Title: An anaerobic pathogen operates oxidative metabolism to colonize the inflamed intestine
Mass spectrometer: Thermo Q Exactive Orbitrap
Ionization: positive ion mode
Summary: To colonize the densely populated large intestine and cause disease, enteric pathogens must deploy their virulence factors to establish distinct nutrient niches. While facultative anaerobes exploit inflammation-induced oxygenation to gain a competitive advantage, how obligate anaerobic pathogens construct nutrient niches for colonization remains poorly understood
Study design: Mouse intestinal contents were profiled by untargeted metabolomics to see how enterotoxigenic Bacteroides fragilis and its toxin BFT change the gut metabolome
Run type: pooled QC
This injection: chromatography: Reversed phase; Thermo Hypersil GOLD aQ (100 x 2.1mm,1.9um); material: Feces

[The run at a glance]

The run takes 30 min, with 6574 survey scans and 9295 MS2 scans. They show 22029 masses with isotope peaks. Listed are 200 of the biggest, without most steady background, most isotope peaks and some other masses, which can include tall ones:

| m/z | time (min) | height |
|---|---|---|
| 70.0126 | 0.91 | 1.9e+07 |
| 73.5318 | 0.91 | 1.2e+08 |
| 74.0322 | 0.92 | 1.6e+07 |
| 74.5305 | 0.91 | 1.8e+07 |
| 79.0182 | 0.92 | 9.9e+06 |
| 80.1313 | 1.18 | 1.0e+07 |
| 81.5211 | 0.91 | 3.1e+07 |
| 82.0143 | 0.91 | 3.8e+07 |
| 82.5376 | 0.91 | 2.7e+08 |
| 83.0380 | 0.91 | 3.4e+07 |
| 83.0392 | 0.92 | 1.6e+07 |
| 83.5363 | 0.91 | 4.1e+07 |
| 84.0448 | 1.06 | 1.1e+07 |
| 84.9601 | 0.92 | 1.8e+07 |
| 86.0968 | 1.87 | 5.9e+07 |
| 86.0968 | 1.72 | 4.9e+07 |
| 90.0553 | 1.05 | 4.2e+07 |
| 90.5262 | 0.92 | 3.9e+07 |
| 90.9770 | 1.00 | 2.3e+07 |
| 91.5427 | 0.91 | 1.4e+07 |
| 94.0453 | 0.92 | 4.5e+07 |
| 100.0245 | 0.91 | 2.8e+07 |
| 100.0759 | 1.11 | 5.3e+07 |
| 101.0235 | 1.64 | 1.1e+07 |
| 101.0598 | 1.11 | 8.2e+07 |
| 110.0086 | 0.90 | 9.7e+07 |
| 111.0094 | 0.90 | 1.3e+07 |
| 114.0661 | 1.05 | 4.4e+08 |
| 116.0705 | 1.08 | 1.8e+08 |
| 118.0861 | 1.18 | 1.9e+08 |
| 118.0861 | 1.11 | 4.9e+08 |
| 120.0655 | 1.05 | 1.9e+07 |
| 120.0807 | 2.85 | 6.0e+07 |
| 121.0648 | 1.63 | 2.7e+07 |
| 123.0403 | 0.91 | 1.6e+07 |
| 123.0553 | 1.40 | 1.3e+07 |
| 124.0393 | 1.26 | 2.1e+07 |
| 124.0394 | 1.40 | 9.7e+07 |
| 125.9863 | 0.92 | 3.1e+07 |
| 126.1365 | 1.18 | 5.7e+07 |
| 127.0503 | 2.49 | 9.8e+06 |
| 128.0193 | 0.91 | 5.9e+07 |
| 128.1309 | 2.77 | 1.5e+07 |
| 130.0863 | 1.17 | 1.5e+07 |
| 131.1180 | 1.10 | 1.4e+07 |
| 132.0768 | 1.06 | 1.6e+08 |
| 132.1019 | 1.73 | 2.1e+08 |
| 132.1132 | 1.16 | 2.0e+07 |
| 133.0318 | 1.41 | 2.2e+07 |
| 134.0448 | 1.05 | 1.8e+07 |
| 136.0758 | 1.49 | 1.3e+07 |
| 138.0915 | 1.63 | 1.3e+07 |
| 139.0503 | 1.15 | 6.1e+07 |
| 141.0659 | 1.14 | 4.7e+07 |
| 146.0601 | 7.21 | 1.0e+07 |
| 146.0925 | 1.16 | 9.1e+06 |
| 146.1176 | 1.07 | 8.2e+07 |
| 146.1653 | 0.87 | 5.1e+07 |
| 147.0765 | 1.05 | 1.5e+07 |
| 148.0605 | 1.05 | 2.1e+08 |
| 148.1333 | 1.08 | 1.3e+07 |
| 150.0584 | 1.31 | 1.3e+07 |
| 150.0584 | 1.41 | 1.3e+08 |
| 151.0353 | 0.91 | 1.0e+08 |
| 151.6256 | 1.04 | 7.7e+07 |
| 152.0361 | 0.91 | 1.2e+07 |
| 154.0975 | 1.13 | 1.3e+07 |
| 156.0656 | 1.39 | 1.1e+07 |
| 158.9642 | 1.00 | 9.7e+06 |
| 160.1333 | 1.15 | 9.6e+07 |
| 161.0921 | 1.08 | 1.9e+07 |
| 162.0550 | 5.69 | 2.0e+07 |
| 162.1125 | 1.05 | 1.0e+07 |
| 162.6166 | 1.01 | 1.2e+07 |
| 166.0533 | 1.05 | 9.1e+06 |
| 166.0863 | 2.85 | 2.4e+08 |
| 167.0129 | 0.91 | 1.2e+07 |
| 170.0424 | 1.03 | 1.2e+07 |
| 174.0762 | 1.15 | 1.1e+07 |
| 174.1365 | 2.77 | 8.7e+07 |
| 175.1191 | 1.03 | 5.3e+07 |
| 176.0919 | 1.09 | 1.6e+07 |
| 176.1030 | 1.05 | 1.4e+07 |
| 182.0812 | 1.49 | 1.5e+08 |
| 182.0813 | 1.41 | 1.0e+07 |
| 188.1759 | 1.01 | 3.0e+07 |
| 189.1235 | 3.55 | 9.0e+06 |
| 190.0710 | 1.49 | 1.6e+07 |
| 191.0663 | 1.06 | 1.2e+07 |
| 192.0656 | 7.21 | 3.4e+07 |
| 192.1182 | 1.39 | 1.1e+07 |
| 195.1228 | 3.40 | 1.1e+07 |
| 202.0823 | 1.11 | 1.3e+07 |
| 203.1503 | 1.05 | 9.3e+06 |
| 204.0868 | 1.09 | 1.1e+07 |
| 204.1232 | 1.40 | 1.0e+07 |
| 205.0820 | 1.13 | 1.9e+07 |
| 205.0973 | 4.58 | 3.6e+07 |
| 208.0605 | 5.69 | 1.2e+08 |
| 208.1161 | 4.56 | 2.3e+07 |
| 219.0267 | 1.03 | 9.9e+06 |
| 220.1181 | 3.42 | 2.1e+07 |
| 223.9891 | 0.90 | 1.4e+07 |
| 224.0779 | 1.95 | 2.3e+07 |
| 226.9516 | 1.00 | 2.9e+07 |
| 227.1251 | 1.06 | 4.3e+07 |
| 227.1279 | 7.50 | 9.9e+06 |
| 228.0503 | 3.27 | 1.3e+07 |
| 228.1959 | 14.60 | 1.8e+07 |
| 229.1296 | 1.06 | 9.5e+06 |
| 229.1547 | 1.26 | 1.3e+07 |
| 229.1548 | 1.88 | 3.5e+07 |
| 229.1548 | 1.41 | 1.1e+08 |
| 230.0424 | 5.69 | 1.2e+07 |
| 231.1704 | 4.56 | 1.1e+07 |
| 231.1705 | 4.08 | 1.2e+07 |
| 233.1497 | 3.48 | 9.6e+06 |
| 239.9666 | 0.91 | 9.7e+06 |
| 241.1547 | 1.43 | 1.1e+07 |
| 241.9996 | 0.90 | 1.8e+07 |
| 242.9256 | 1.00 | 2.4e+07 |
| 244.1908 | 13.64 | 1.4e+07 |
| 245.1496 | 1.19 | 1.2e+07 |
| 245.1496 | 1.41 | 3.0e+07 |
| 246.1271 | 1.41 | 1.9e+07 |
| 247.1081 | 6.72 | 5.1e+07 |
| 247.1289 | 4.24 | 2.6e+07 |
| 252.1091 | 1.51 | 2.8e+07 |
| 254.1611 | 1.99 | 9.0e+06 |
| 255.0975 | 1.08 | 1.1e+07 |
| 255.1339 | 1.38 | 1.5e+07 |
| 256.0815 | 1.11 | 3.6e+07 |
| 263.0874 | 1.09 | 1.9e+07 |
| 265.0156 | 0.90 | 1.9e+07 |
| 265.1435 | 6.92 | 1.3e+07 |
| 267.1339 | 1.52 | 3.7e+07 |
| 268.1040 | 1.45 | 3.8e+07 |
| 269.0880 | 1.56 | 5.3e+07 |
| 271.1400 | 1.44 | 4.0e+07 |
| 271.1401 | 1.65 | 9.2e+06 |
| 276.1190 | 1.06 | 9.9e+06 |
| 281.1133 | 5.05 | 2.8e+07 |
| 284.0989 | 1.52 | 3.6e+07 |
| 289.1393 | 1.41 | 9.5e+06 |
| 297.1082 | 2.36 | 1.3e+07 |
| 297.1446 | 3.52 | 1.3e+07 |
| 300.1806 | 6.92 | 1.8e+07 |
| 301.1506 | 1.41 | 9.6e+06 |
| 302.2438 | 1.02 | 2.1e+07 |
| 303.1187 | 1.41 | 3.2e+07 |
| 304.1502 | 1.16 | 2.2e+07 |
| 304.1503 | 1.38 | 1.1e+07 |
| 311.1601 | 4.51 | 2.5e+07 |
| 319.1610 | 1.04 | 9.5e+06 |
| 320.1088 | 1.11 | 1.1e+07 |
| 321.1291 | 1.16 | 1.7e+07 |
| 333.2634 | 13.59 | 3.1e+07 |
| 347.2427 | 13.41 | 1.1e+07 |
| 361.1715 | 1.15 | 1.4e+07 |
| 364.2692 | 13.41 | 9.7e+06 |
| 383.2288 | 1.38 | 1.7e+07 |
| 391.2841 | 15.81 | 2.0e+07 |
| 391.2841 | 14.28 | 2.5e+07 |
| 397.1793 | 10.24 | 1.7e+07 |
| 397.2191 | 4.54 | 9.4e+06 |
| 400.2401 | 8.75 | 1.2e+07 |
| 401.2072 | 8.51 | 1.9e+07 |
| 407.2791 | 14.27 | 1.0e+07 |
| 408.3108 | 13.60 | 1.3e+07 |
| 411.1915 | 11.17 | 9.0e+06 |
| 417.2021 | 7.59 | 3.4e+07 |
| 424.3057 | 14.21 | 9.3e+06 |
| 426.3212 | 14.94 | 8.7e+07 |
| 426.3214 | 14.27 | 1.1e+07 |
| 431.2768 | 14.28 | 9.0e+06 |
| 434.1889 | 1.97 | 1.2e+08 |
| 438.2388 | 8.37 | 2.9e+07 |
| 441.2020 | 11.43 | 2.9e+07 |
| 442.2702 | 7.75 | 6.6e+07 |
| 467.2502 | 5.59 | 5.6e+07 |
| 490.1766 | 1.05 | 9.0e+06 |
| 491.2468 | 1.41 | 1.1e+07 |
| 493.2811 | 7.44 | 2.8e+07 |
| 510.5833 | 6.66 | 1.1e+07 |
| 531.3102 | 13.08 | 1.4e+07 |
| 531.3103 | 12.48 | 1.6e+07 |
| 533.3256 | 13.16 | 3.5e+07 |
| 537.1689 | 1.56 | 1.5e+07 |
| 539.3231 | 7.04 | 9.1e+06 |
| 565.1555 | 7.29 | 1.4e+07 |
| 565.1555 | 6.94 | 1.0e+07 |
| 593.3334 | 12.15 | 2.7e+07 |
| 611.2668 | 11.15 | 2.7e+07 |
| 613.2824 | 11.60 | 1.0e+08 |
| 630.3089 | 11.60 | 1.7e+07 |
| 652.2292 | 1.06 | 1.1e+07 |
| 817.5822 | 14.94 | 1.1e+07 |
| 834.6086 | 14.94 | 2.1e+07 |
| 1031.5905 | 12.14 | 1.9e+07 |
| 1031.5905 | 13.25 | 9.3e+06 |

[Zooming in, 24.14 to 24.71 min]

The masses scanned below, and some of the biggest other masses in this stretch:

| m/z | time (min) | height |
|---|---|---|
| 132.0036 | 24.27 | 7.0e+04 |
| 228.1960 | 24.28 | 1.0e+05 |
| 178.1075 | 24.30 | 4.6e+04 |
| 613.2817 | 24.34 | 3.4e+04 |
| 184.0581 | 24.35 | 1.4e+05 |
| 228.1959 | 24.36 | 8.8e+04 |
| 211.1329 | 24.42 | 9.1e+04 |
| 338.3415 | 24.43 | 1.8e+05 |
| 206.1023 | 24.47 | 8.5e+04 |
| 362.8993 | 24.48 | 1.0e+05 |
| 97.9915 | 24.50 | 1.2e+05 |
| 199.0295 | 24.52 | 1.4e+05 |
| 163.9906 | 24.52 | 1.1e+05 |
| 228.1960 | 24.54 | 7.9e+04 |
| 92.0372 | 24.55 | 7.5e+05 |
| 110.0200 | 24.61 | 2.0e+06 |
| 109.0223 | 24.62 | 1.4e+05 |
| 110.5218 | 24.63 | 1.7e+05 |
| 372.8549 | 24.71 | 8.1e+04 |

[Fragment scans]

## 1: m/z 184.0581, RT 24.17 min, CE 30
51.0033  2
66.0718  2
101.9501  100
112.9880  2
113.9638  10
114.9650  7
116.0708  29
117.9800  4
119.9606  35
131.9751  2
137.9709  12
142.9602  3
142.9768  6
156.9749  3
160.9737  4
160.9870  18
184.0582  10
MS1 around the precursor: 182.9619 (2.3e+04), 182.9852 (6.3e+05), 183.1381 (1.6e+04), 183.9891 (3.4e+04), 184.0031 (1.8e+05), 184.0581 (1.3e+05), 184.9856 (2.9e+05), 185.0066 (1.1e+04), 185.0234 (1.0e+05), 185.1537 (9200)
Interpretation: Likely inorganic or metal-containing ion. The spectrum may be mixed.

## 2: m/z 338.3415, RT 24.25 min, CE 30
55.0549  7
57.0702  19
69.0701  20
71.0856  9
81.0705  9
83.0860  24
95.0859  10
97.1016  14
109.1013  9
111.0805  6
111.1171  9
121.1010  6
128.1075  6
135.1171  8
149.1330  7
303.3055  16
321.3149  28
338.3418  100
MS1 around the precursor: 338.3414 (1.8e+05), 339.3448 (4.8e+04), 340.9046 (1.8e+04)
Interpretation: [M+H]+ of C22H43NO. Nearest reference: FA 22:1 amide; the fit is partial. Double-bond position and branching are not determined. Class: fatty acid amide.
Annotated peaks: 55.0549 = C4H7+; 57.0702 = C4H9+; 69.0701 = C5H9+; 71.0856 = C5H11+; 81.0705 = C6H9+; 83.0860 = C6H11+; 95.0859 = C7H11+; 97.1016 = C7H13+; 109.1013 = C8H13+; 111.1171 = C8H15+; 121.1010 = C9H13+; 135.1171 = C10H15+; 149.1330 = C11H17+; 303.3055 = C22H39+; 321.3149 = C22H41O+; 338.3418 = precursor

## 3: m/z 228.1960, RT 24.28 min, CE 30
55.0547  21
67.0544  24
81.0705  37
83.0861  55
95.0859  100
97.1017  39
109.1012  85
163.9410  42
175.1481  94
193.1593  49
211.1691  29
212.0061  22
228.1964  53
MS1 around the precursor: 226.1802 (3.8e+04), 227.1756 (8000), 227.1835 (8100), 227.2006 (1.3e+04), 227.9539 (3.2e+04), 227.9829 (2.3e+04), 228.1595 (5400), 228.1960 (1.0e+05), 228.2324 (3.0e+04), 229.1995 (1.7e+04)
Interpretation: Ion formula C13H26NO2+; adduct and structure open.
Annotated peaks: 55.0547 = C4H7+; 67.0544 = C5H7+; 81.0705 = C6H9+; 83.0861 = C6H11+; 95.0859 = C7H11+; 97.1017 = C7H13+; 109.1012 = C8H13+; 175.1481 = C13H19+; 193.1593 = C13H21O+; 211.1691 = C13H23O2+; 228.1964 = precursor

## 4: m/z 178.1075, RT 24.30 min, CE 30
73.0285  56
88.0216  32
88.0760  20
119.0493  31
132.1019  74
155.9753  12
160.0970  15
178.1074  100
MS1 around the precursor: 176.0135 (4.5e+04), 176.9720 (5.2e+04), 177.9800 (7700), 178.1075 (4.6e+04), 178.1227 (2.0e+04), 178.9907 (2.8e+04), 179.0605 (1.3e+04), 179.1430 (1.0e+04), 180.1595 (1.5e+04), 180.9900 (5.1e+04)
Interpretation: Ion formula C7H16NO4+; adduct and structure open. Class: Carboxylic acids and derivatives.
Annotated peaks: 73.0285 = C3H5O2+; 88.0760 = C4H10NO+; 132.1019 = C6H14NO2+; 160.0970 = C7H14NO3+; 178.1074 = precursor
Structure candidates for C7H15NO4 [M+H]+, most likely first: 2-[bis(2-hydroxyethyl)amino]ethyl formate, O=COCCN(CCO)CCO 31%; not listed 69%

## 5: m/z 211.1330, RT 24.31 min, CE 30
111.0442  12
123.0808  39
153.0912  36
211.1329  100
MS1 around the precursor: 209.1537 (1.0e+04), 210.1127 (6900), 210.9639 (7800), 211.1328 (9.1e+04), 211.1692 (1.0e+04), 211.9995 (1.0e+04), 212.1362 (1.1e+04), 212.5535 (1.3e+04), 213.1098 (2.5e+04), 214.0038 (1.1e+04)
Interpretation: Ion formula C12H19O3+; adduct and structure open.
Annotated peaks: 111.0442 = C6H7O2+; 123.0808 = C8H11O+; 153.0912 = C9H13O2+; 211.1329 = precursor

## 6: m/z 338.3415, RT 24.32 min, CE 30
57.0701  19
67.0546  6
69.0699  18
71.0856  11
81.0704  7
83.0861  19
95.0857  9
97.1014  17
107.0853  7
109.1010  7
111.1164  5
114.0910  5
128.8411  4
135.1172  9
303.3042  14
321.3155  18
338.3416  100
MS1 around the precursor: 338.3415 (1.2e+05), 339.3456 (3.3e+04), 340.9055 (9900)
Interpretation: Lipid FA 22:1 amide (C22H43NO, [M+H]+), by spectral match. Belongs to fatty acid amide.
Annotated peaks: 57.0701 = C4H9+; 69.0699 = C5H9+; 71.0856 = C5H11+; 81.0704 = C6H9+; 83.0861 = C6H11+; 95.0857 = C7H11+; 97.1014 = C7H13+; 107.0853 = C8H11+; 109.1010 = C8H13+; 111.1164 = C8H15+; 114.0910 = C6H12NO+; 135.1172 = C10H15+; 303.3042 = C22H39+; 321.3155 = C22H41O+; 338.3416 = precursor

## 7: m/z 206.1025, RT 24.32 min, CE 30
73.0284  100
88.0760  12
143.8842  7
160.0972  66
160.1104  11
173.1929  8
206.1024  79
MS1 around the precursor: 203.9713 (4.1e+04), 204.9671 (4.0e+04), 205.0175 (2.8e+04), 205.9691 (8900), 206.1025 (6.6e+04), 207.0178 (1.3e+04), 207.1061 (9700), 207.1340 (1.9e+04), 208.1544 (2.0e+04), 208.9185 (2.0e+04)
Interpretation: Ion C8H16NO5+, likely [M+H]+ of C8H15NO5; structure open. Class: Carboxylic acids and derivatives.
Annotated peaks: 73.0284 = C3H5O2+; 88.0760 = C4H10NO+; 160.0972 = C7H14NO3+; 206.1024 = precursor
Structure candidates for C8H15NO5 [M+H]+, most likely first: O=COCCN(CCO)CCOC=O (in silico) 12%; not listed 88%

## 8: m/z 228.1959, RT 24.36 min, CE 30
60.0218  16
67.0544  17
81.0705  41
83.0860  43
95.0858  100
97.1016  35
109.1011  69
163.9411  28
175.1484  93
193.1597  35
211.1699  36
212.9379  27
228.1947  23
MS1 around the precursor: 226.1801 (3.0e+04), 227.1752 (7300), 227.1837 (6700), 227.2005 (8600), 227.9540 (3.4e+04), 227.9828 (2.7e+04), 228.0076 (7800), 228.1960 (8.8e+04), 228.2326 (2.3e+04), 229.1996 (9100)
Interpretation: Ion formula C13H26NO2+; adduct and structure open.
Annotated peaks: 67.0544 = C5H7+; 81.0705 = C6H9+; 83.0860 = C6H11+; 95.0858 = C7H11+; 97.1016 = C7H13+; 109.1011 = C8H13+; 175.1484 = C13H19+; 193.1597 = C13H21O+; 211.1699 = C13H23O2+; 228.1947 = precursor

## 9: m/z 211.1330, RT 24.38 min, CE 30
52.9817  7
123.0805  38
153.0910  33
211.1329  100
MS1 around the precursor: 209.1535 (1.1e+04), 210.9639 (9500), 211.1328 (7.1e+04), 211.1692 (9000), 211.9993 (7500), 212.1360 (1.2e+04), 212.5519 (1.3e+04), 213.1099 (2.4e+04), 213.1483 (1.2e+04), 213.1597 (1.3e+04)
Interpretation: Ion formula C12H19O3+; adduct and structure open.
Annotated peaks: 123.0805 = C8H11O+; 153.0910 = C9H13O2+; 211.1329 = precursor

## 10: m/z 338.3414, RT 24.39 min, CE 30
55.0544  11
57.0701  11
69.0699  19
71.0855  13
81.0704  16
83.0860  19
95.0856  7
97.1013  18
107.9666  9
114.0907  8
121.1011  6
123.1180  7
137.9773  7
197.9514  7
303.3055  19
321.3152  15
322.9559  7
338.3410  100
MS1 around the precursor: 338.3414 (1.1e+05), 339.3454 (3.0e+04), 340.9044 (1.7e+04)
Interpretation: Ion formula C22H44NO+; adduct and structure open.
Annotated peaks: 55.0544 = C4H7+; 57.0701 = C4H9+; 69.0699 = C5H9+; 71.0855 = C5H11+; 81.0704 = C6H9+; 83.0860 = C6H11+; 95.0856 = C7H11+; 97.1013 = C7H13+; 114.0907 = C6H12NO+; 121.1011 = C9H13+; 303.3055 = C22H39+; 321.3152 = C22H41O+; 338.3410 = precursor

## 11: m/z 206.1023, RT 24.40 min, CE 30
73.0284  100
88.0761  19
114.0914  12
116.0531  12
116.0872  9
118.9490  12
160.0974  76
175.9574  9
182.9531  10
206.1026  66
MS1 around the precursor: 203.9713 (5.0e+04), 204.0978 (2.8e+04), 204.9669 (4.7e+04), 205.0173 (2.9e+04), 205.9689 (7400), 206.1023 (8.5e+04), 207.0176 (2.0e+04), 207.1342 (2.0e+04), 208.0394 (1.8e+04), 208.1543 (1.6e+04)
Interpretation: Ion C8H16NO5+, likely [M+H]+ of C8H15NO5; structure open. Class: Carboxylic acids and derivatives.
Annotated peaks: 73.0284 = C3H5O2+; 88.0761 = C4H10NO+; 114.0914 = C6H12NO+; 160.0974 = C7H14NO3+; 206.1026 = precursor
Structure candidates for C8H15NO5 [M+H]+, most likely first: O=COCCN(CCO)CCOC=O (in silico) 12%; not listed 88%

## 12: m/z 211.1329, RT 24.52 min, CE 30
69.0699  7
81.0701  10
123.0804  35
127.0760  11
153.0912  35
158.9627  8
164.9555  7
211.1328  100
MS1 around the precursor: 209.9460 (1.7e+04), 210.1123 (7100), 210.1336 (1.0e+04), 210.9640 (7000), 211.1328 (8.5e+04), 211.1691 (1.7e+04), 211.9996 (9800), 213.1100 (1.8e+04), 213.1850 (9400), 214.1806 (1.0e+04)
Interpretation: Ion formula C12H19O3+; adduct and structure open.
Annotated peaks: 69.0699 = C5H9+; 81.0701 = C6H9+; 123.0804 = C8H11O+; 127.0760 = C7H11O2+; 153.0912 = C9H13O2+; 211.1328 = precursor

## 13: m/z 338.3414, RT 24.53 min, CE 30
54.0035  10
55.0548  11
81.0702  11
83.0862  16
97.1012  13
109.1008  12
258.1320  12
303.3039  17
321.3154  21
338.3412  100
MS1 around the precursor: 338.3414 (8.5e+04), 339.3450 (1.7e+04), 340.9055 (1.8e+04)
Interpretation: Ion formula C22H44NO+; adduct and structure open.
Annotated peaks: 55.0548 = C4H7+; 81.0702 = C6H9+; 83.0862 = C6H11+; 97.1012 = C7H13+; 109.1008 = C8H13+; 321.3154 = C22H41O+; 338.3412 = precursor

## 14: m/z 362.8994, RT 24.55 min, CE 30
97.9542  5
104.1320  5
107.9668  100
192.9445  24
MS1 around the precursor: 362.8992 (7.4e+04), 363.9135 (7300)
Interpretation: Likely inorganic or metal-containing ion.

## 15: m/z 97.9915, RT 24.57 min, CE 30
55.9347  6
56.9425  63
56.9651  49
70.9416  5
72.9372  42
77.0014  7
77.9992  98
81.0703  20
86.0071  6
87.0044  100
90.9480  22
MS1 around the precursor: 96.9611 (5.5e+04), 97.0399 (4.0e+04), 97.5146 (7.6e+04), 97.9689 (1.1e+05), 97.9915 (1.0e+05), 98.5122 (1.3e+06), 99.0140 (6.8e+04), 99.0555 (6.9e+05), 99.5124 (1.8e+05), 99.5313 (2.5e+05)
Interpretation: Probably not a sample metabolite as such: magnesium adduct ion, MgC2H4NS+. The spectrum may be mixed.

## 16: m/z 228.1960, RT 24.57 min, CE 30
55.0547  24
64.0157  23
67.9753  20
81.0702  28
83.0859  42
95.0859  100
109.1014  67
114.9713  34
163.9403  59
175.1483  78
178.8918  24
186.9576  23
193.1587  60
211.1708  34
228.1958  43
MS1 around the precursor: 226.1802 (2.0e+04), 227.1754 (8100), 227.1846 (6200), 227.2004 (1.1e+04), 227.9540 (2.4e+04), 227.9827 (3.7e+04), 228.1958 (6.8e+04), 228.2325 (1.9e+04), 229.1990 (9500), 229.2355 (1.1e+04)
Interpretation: Ion formula C13H26NO2+; adduct and structure open.
Annotated peaks: 55.0547 = C4H7+; 81.0702 = C6H9+; 83.0859 = C6H11+; 95.0859 = C7H11+; 109.1014 = C8H13+; 175.1483 = C13H19+; 193.1587 = C13H21O+; 228.1958 = precursor

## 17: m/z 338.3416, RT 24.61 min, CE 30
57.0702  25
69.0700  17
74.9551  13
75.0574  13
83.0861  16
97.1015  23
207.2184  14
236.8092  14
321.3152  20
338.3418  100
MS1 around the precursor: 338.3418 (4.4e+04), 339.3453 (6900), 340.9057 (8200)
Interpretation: Ion formula C22H44NO+; adduct and structure open.
Annotated peaks: 57.0702 = C4H9+; 69.0700 = C5H9+; 83.0861 = C6H11+; 97.1015 = C7H13+; 321.3152 = C22H41O+; 338.3418 = precursor

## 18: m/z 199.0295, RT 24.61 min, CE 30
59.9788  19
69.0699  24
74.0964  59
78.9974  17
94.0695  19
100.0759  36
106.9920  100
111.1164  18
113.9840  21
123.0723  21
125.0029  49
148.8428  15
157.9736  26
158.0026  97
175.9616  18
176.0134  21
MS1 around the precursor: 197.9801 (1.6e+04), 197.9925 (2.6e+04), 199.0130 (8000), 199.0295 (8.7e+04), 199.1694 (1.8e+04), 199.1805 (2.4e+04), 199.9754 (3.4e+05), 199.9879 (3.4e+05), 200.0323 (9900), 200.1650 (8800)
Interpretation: No confident formula. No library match.

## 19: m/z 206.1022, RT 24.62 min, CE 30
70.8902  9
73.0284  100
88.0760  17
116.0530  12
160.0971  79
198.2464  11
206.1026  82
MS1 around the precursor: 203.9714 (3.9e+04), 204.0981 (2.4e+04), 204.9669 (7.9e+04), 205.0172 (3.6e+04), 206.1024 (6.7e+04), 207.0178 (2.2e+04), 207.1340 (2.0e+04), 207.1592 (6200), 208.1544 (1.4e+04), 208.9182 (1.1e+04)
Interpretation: Ion C8H16NO5+, likely [M+H]+ of C8H15NO5; structure open. Class: Carboxylic acids and derivatives.
Annotated peaks: 73.0284 = C3H5O2+; 88.0760 = C4H10NO+; 160.0971 = C7H14NO3+; 206.1026 = precursor
Structure candidates for C8H15NO5 [M+H]+, most likely first: O=COCCN(CCO)CCOC=O (in silico) 12%; not listed 88%

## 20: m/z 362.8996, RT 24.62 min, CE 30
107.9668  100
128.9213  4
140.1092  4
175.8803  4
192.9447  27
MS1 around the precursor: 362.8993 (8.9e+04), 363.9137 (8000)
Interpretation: Likely inorganic or metal-containing ion.

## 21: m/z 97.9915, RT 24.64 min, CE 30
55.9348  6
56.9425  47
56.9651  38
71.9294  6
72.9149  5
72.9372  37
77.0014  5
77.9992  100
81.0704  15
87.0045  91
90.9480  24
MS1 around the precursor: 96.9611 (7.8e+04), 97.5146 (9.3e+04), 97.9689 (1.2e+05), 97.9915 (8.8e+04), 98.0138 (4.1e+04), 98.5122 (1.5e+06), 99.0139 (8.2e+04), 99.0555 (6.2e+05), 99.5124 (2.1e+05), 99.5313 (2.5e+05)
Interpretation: Probably not a sample metabolite as such: magnesium adduct ion, MgC2H4NS+. The spectrum may be mixed.

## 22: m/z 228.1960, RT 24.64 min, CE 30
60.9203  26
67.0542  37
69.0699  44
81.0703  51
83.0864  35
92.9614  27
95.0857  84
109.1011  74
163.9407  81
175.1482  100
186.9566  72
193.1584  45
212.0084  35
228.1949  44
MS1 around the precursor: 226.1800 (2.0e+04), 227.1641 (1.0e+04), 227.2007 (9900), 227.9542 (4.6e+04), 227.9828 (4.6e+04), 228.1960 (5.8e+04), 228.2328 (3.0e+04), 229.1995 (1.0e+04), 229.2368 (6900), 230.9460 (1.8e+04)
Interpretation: Ion formula C13H26NO2+; adduct and structure open.
Annotated peaks: 67.0542 = C5H7+; 69.0699 = C5H9+; 81.0703 = C6H9+; 83.0864 = C6H11+; 95.0857 = C7H11+; 109.1011 = C8H13+; 175.1482 = C13H19+; 193.1584 = C13H21O+; 228.1949 = precursor

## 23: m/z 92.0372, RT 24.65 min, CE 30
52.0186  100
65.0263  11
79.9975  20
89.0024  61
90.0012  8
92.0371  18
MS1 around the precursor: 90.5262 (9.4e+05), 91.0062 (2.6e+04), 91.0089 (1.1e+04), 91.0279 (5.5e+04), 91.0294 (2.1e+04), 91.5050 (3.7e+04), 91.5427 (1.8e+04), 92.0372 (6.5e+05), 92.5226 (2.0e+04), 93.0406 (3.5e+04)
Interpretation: Losses from the precursor: HCN to 65.0263. Low-mass fragments fit 52.0186 C3H2N+. No confident formula. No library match.

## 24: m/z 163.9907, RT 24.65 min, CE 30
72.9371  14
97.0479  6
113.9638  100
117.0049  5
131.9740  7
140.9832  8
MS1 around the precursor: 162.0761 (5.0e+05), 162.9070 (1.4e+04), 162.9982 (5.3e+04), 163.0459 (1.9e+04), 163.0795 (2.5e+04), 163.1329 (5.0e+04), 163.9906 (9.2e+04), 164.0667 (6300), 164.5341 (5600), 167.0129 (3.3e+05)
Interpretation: Likely inorganic or metal-containing ion.

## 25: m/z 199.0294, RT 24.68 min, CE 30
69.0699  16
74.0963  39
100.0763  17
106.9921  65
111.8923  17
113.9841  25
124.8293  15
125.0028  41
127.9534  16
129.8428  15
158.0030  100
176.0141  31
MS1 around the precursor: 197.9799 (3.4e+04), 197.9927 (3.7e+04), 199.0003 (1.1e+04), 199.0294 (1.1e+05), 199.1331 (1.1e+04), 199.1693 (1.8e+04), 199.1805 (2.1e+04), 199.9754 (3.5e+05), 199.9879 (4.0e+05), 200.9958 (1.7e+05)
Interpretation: No confident formula. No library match.

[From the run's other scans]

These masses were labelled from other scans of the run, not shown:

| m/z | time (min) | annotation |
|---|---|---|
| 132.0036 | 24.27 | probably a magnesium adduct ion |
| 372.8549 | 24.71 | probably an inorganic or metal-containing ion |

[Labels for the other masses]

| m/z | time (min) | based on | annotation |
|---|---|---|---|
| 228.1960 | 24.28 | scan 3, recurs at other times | C13H26NO2+ (perhaps background, or a peak's tail) |
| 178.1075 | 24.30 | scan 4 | C7H16NO4+ |
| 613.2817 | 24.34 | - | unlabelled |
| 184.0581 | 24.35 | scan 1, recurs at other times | probably an inorganic or metal-containing ion (perhaps background, or a peak's tail) |
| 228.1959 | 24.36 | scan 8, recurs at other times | C13H26NO2+ (perhaps background, or a peak's tail) |
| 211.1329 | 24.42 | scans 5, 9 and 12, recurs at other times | C12H19O3+ (perhaps background, or a peak's tail) |
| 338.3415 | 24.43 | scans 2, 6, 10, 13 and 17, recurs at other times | putatively FA 22:1 amide, C22H43NO [M+H]+, usually a lab contaminant (perhaps background, or a peak's tail) |
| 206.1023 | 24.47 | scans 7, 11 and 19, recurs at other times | probably C8H15NO5 [M+H]+ (perhaps background, or a peak's tail) |
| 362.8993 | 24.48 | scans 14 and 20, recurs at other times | probably an inorganic or metal-containing ion (perhaps background, or a peak's tail) |
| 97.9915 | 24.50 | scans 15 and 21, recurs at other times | probably a magnesium adduct ion (perhaps background, or a peak's tail) |
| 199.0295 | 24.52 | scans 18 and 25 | unlabelled |
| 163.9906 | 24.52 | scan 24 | probably an inorganic or metal-containing ion |
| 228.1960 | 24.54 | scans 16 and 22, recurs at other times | C13H26NO2+ (perhaps background, or a peak's tail) |
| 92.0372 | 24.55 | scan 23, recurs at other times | unlabelled (perhaps background, or a peak's tail) |
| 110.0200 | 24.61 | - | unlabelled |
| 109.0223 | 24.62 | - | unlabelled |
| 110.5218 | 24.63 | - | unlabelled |